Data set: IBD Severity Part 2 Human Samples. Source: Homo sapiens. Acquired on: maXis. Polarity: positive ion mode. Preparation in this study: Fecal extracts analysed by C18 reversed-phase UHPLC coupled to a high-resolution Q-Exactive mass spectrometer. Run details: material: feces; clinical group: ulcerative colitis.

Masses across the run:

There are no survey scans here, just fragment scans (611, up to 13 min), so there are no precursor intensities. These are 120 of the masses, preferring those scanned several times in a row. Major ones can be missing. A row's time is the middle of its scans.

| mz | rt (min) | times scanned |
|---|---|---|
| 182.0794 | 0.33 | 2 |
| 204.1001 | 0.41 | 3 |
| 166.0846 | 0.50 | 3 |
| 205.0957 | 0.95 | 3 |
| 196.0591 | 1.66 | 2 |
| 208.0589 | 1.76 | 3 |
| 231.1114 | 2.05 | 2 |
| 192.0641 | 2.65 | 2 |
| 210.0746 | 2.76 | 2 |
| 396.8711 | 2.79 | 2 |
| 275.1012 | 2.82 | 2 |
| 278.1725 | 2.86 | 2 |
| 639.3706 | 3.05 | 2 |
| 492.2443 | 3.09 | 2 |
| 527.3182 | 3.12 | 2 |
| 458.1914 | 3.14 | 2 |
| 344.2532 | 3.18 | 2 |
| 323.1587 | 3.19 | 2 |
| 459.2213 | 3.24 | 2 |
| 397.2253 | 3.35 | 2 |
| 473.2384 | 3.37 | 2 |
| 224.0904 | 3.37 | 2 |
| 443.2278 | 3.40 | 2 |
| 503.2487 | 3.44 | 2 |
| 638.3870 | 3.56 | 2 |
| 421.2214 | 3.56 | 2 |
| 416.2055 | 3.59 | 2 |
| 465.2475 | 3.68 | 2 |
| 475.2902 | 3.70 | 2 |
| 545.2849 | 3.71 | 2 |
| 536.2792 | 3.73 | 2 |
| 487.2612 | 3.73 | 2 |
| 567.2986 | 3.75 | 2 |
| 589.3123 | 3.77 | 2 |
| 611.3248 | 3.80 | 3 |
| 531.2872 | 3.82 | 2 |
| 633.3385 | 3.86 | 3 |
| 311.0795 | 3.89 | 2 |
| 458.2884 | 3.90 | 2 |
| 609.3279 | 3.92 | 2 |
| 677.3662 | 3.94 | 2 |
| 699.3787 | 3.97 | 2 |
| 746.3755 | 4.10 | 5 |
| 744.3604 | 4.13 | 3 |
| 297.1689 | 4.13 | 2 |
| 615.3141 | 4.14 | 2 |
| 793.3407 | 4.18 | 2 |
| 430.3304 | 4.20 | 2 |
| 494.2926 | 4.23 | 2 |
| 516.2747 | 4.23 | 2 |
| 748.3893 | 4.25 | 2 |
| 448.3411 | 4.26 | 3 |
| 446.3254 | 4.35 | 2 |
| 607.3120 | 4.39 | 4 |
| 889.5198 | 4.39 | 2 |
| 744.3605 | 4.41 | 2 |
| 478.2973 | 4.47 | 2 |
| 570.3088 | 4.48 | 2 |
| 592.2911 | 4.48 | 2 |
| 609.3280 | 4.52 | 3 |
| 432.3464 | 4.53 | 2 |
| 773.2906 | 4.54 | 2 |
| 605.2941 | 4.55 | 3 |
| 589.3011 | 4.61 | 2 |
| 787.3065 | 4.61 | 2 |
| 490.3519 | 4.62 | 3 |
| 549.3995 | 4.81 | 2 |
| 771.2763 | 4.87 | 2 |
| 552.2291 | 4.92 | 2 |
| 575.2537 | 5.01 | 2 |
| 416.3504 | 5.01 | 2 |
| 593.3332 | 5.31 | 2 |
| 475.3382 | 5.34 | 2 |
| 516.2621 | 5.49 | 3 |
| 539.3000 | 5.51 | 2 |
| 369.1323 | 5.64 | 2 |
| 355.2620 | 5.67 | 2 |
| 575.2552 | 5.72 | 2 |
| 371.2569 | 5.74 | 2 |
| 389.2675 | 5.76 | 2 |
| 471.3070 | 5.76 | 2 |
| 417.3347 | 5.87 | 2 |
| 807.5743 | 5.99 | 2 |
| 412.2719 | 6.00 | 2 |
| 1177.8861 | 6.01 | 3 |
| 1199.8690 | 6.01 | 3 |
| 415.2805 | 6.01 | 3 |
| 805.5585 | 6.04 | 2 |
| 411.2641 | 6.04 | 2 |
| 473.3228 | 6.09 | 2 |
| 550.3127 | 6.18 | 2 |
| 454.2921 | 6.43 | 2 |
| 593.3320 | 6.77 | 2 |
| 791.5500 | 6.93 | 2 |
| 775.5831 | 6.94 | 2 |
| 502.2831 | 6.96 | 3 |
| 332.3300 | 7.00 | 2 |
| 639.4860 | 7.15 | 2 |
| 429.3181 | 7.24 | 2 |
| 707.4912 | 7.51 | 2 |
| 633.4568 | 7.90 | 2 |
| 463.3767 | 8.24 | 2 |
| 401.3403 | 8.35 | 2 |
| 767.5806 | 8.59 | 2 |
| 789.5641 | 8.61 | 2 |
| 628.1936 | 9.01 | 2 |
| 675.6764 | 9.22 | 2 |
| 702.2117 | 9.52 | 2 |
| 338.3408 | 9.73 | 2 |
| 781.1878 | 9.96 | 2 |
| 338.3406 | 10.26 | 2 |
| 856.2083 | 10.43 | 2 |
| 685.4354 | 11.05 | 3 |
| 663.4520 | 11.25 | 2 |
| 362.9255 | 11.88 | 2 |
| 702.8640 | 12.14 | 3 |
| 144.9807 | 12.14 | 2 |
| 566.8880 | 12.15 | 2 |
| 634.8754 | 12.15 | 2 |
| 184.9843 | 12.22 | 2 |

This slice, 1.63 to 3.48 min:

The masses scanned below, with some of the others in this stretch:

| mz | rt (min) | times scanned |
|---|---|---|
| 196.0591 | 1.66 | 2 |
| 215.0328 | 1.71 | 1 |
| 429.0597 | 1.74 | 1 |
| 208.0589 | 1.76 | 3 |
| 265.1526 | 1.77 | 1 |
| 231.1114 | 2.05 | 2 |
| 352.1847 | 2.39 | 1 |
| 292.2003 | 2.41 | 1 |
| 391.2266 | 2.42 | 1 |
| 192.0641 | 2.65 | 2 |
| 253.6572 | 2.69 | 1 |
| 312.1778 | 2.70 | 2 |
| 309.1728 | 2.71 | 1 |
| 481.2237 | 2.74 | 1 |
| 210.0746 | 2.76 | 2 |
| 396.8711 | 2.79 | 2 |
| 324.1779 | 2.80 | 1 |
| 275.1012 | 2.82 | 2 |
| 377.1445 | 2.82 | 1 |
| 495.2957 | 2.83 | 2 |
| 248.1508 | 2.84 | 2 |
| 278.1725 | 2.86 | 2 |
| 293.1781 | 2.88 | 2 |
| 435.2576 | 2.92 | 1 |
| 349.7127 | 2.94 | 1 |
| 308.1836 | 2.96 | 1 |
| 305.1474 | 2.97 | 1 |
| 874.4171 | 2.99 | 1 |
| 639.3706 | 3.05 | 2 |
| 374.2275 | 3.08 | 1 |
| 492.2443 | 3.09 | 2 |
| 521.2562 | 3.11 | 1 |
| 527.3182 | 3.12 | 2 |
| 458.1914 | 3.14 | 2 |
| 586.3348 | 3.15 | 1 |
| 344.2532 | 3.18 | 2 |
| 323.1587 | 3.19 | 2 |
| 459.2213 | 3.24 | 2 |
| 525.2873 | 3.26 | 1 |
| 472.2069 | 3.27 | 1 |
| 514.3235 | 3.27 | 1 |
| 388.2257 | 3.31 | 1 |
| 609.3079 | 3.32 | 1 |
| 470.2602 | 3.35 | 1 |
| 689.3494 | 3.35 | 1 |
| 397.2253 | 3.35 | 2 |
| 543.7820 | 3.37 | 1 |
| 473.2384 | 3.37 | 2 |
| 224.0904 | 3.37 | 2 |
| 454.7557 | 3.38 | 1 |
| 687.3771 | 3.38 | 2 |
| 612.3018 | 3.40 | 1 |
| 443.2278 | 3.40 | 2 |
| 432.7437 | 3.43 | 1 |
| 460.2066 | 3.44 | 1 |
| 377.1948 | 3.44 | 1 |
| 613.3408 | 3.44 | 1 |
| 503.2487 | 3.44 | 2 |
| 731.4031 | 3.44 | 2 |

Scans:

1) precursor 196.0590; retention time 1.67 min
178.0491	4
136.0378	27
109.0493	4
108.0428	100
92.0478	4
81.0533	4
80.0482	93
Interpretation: Mass differences fit C2H4O2 to 136.0378. Assigned ions: 136.0378 C7H6NO2+, 108.0428 C6H6NO+, 80.0482 C5H6N+. Likely N-Acetyl Mesalazine, CC(=O)Nc1ccc(O)c(C(=O)O)c1 (C9H9NO4, [M+H]+). (p = 0.88). Class: Benzene and substituted derivatives.
Candidates for C9H9NO4 [M+H]+, with the chance of each: N-Acetyl Mesalazine, CC(=O)Nc1ccc(O)c(C(=O)O)c1, p=0.88; something else, p=0.12

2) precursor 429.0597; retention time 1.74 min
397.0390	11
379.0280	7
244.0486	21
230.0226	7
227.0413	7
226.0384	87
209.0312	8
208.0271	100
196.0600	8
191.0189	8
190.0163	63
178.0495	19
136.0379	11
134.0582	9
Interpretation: No confident match or formula.

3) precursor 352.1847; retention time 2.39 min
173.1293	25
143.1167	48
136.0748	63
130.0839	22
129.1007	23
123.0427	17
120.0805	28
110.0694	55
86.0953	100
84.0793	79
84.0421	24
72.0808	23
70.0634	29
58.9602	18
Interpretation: Fragments: 136.0748 C8H10NO+, 86.0953 C5H12N+, 84.0793 C5H10N+. Ion formula probably C17H26N3O5+. (p = 0.59).
Candidates for C17H25N3O5 [M+H]+, with the chance of each: Gly-Leu-Tyr, CC(C)CC(NC(=O)CN)C(=O)NC(Cc1ccc(O)cc1)C(=O)O, p=0.23; Leu-Gly-Tyr, CC(C)CC(N)C(=O)NCC(=O)NC(Cc1ccc(O)cc1)C(=O)O, p=0.10; Gly-Ile-Tyr, CCC(C)C(NC(=O)CN)C(=O)NC(Cc1ccc(O)cc1)C(=O)O, p=0.04; something else, p=0.63

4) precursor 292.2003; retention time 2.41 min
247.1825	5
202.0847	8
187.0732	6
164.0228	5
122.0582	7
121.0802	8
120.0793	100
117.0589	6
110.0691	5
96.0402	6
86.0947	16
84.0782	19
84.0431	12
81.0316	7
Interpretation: Assigned product ions: 120.0793 C8H10N+, 86.0947 C5H12N+. Ion formula probably C16H26N3O2+. (p = 0.56)

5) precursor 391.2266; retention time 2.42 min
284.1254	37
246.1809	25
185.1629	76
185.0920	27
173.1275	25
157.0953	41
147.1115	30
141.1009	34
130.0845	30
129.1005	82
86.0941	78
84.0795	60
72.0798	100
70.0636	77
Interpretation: By mass alone: 84.0795 C5H10N+, 72.0798 C4H10N+, 70.0636 C4H8N+.

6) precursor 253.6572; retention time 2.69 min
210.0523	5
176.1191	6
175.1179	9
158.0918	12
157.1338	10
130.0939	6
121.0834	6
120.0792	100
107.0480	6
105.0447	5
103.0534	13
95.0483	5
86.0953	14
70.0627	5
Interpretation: Unassigned.

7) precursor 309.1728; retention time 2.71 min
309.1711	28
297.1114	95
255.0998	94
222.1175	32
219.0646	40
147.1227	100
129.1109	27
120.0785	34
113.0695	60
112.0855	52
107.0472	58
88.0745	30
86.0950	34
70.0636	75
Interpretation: Likely metal adduct ion. (p = 0.55)

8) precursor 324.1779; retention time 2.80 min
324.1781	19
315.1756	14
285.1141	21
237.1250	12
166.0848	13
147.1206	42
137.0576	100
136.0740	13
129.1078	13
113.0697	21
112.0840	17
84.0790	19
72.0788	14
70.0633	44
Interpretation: Assigned product ions: 166.0848 C9H12NO2+, 137.0576 C8H9O2+, 136.0740 C8H10NO+, 84.0790 C5H10N+. Ion formula probably C17H26NO5+.

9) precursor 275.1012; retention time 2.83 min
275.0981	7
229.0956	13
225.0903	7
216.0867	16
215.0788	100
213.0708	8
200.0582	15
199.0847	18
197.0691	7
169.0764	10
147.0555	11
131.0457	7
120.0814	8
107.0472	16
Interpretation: Mass differences fit CH2O2 to 229.0956, C2H4O2 to 215.0788. Peaks explained: 229.0956 C13H13N2O2+, 215.0788 C12H11N2O2+, 199.0847 C12H11N2O+, 197.0691 C12H9N2O+, 107.0472 C7H7O+. Ion formula probably C14H15N2O4+. (p = 0.56)

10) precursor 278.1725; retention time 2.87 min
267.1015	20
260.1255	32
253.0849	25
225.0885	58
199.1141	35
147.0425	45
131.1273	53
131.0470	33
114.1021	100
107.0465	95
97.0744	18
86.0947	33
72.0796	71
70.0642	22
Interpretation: By mass alone: 131.1273 C5H15N4+, 86.0947 C5H12N+, 72.0796 C4H10N+, 70.0642 C4H8N+.

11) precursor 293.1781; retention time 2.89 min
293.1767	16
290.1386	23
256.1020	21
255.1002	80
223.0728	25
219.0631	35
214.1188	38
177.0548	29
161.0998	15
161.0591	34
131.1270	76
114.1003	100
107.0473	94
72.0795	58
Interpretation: By mass alone: 131.1270 C5H15N4+, 72.0795 C4H10N+.

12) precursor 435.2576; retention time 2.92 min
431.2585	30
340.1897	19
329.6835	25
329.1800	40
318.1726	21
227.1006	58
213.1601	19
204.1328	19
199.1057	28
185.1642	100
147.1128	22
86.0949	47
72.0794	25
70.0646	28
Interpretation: By mass alone: 86.0949 C5H12N+, 72.0794 C4H10N+, 70.0646 C4H8N+.

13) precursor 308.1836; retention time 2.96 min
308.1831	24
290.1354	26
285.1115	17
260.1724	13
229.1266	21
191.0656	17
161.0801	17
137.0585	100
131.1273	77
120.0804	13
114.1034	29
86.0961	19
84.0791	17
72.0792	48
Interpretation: Assigned ions: 137.0585 C8H9O2+, 72.0792 C4H10N+. Ion formula probably C17H26NO4+. (p = 0.66)

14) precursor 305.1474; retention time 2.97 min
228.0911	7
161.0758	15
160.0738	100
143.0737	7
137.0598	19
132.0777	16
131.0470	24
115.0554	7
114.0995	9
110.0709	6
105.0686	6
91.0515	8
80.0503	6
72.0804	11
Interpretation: By mass alone: 105.0686 C8H9+, 72.0804 C4H10N+.

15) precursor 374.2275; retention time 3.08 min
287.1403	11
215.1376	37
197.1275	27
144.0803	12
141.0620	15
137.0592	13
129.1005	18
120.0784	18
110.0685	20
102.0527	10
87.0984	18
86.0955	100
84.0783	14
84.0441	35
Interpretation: Fragments: 215.1376 C10H19N2O3+, 86.0955 C5H12N+. Ion formula probably C17H32N3O6+. (p = 0.56).
Candidates for C17H31N3O6 [M+H]+, with the chance of each: Ile-Glu-Leu, CCC(C)C(N)C(=O)NC(CCC(=O)O)C(=O)NC(CC(C)C)C(=O)O, p=0.15; Ile-Glu-Ile, CCC(C)C(N)C(=O)NC(CCC(=O)O)C(=O)NC(C(=O)O)C(C)CC, p=0.10; Leu-Glu-Ile, CCC(C)C(NC(=O)C(CCC(=O)O)NC(=O)C(N)CC(C)C)C(=O)O, p=0.06; Leu-Glu-Leu, CC(C)CC(N)C(=O)NC(CCC(=O)O)C(=O)NC(CC(C)C)C(=O)O, p=0.05; Glu-Ile-Leu, CCC(C)C(NC(=O)C(N)CCC(=O)O)C(=O)NC(CC(C)C)C(=O)O, p=0.04; something else, p=0.60

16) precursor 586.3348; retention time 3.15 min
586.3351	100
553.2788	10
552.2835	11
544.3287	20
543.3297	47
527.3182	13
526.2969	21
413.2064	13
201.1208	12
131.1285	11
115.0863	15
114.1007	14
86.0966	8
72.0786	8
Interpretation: By mass alone: 131.1285 C5H15N4+, 115.0863 C5H11N2O+, 114.1007 C5H12N3+, 86.0966 C5H12N+.

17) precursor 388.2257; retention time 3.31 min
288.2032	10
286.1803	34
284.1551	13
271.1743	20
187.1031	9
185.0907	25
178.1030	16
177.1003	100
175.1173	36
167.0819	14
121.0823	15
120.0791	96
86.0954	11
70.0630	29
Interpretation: By mass alone: 120.0791 C8H10N+, 86.0954 C5H12N+.

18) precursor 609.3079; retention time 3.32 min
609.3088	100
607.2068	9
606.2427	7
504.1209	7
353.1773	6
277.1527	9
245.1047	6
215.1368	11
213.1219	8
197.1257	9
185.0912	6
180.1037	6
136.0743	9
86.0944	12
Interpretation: The ion is C26H50NaO14+. This ion alone may not settle the call.

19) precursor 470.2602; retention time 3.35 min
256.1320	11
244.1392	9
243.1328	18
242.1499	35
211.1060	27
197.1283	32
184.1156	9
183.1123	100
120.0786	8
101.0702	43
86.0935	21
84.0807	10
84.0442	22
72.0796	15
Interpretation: C21H36N5O7+; most likely C21H35N5O7 as [M+H]+. No structure assigned. A better scan would help confirm this. (p = 0.79).
Candidates for C21H35N5O7 [M+H]+, with the chance of each: CC(C)CC(NC(=O)C(CCC(N)=O)NC(=O)C(NC(=O)C1CCC(=O)N1)C(C)C)C(=O)O (in silico), p=0.06; CCC(C)C(NC(=O)C(CCC(N)=O)NC(=O)C(NC(=O)C1CCC(=O)N1)C(C)C)C(=O)O (in silico), p=0.06; something else, p=0.88

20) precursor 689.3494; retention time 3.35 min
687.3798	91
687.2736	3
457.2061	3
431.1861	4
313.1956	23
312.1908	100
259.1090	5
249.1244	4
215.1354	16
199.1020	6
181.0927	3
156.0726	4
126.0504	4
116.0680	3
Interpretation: C33H49N6O10+; most likely C33H48N6O10 as [M+H]+. No structure assigned. A better scan would help confirm this. (p = 0.90).
Candidates for C33H48N6O10 [M+H]+, with the chance of each: CC(C)C(NC(=O)C1CCCN1C(=O)C1CCCN1C(=O)C(NC(=O)C(Cc1ccccc1)NC(=O)C(N)CCC(=O)O)C(C)O)C(=O)O (in silico), p=0.17; something else, p=0.83

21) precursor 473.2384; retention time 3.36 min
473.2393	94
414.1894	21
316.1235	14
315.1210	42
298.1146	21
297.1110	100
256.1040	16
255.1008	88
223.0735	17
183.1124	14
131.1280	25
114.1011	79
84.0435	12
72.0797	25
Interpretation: Tentative formulas, best first: C24H33N4O6+, score 0.63. The first would be C24H32N4O6 as [M+H]+. Assuming C24H33N4O6+: assigned ions: 315.1210 C18H19O5+, 297.1110 C18H17O4+, 255.1008 C16H15O3+, 131.1280 C5H15N4+, 114.1011 C5H12N3+, 72.0797 C4H10N+.

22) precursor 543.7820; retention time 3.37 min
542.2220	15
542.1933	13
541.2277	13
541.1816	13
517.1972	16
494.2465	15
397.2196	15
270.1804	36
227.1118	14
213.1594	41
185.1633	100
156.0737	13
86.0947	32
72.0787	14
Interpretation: By mass alone: 86.0947 C5H12N+.

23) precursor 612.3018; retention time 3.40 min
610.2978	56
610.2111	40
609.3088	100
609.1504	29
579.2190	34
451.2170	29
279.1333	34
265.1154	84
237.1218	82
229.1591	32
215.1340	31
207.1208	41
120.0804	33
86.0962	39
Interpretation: By mass alone: 120.0804 C8H10N+, 86.0962 C5H12N+.

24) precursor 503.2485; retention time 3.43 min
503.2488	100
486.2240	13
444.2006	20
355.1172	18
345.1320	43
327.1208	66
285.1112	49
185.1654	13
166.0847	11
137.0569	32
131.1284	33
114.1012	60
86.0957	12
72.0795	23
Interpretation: Peaks explained: 345.1320 C19H21O6+, 327.1208 C19H19O5+, 285.1112 C17H17O4+, 131.1284 C5H15N4+, 114.1012 C5H12N3+, 72.0795 C4H10N+. C25H35N4O7+; most likely C25H34N4O7 as [M+H]+. No structure assigned. (p = 0.72)

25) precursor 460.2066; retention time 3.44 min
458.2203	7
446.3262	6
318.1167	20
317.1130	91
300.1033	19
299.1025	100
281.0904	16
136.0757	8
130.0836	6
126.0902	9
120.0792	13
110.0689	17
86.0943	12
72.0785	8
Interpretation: Assigned ions: 317.1130 C21H17O3+, 299.1025 C21H15O2+, 281.0904 C16H13N2O3+, 126.0902 C7H12NO+, 120.0792 C8H10N+. Ion formula probably C23H30N3O7+. (p = 0.73)

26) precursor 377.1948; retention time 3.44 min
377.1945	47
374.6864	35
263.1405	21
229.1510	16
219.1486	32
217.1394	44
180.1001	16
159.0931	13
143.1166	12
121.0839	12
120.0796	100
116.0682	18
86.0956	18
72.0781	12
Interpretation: By mass alone: 120.0796 C8H10N+, 86.0956 C5H12N+.

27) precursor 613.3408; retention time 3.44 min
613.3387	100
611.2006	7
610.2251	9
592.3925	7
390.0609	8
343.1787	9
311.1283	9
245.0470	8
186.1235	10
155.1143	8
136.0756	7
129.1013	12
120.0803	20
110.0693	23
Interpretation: By mass alone: 136.0756 C8H10NO+, 120.0803 C8H10N+.

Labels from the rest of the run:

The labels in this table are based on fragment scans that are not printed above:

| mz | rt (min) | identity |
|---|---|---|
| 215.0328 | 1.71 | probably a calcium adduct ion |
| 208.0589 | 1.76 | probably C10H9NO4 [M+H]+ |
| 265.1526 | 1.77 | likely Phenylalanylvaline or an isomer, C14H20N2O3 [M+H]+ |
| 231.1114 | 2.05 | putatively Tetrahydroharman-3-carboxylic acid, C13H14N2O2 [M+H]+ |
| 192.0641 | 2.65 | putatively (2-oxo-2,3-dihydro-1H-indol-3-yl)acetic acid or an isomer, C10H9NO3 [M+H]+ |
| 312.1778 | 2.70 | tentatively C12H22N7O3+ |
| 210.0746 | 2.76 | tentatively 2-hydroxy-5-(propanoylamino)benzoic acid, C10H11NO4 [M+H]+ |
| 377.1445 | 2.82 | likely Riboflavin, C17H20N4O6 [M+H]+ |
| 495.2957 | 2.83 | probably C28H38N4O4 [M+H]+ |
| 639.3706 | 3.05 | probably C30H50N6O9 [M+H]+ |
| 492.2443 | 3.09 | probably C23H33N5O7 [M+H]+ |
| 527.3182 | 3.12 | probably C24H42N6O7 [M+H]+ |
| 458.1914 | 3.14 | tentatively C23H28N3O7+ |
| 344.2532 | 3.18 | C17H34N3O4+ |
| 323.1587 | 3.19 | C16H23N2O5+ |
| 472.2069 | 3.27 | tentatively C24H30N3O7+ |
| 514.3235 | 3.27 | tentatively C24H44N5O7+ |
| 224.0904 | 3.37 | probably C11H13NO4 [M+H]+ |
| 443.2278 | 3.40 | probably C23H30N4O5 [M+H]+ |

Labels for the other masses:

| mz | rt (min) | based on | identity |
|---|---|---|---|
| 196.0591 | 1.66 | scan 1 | likely N-Acetyl Mesalazine, C9H9NO4 [M+H]+ |
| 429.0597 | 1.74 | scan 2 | no label |
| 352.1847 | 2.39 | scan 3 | tentatively C17H26N3O5+ |
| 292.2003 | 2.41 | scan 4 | tentatively C16H26N3O2+ |
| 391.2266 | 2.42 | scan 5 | no label |
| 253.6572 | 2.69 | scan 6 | no label |
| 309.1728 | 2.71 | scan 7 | probably a metal adduct ion |
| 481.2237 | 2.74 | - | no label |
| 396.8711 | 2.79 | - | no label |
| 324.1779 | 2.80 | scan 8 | tentatively C17H26NO5+ |
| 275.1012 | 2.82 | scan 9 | tentatively C14H15N2O4+ |
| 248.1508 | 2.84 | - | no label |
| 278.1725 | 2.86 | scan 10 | no label |
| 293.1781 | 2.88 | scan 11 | no label |
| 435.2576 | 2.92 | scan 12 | no label |
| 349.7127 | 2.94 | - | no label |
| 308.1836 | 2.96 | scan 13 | tentatively C17H26NO4+ |
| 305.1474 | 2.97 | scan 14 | no label |
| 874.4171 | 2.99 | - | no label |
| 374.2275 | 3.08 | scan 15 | tentatively C17H32N3O6+ |
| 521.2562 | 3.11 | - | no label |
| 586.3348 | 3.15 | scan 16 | no label |
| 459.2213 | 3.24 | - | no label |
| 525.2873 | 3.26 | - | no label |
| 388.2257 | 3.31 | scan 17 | no label |
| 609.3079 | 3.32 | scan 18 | probably C26H50NaO14+ |
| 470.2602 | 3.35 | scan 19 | probably C21H35N5O7 [M+H]+ |
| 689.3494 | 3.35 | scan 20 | probably C33H48N6O10 [M+H]+ |
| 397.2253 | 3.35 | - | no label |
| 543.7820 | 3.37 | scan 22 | no label |
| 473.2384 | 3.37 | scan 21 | no label |
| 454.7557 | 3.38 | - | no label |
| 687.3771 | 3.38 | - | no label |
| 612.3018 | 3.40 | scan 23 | no label |
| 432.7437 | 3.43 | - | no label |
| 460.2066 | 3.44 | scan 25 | tentatively C23H30N3O7+ |
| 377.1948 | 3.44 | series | likely an ethoxylated polymer, one of a series with steps of C2H4O |
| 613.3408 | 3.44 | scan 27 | no label |
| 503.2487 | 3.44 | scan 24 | probably C25H34N4O7 [M+H]+ |
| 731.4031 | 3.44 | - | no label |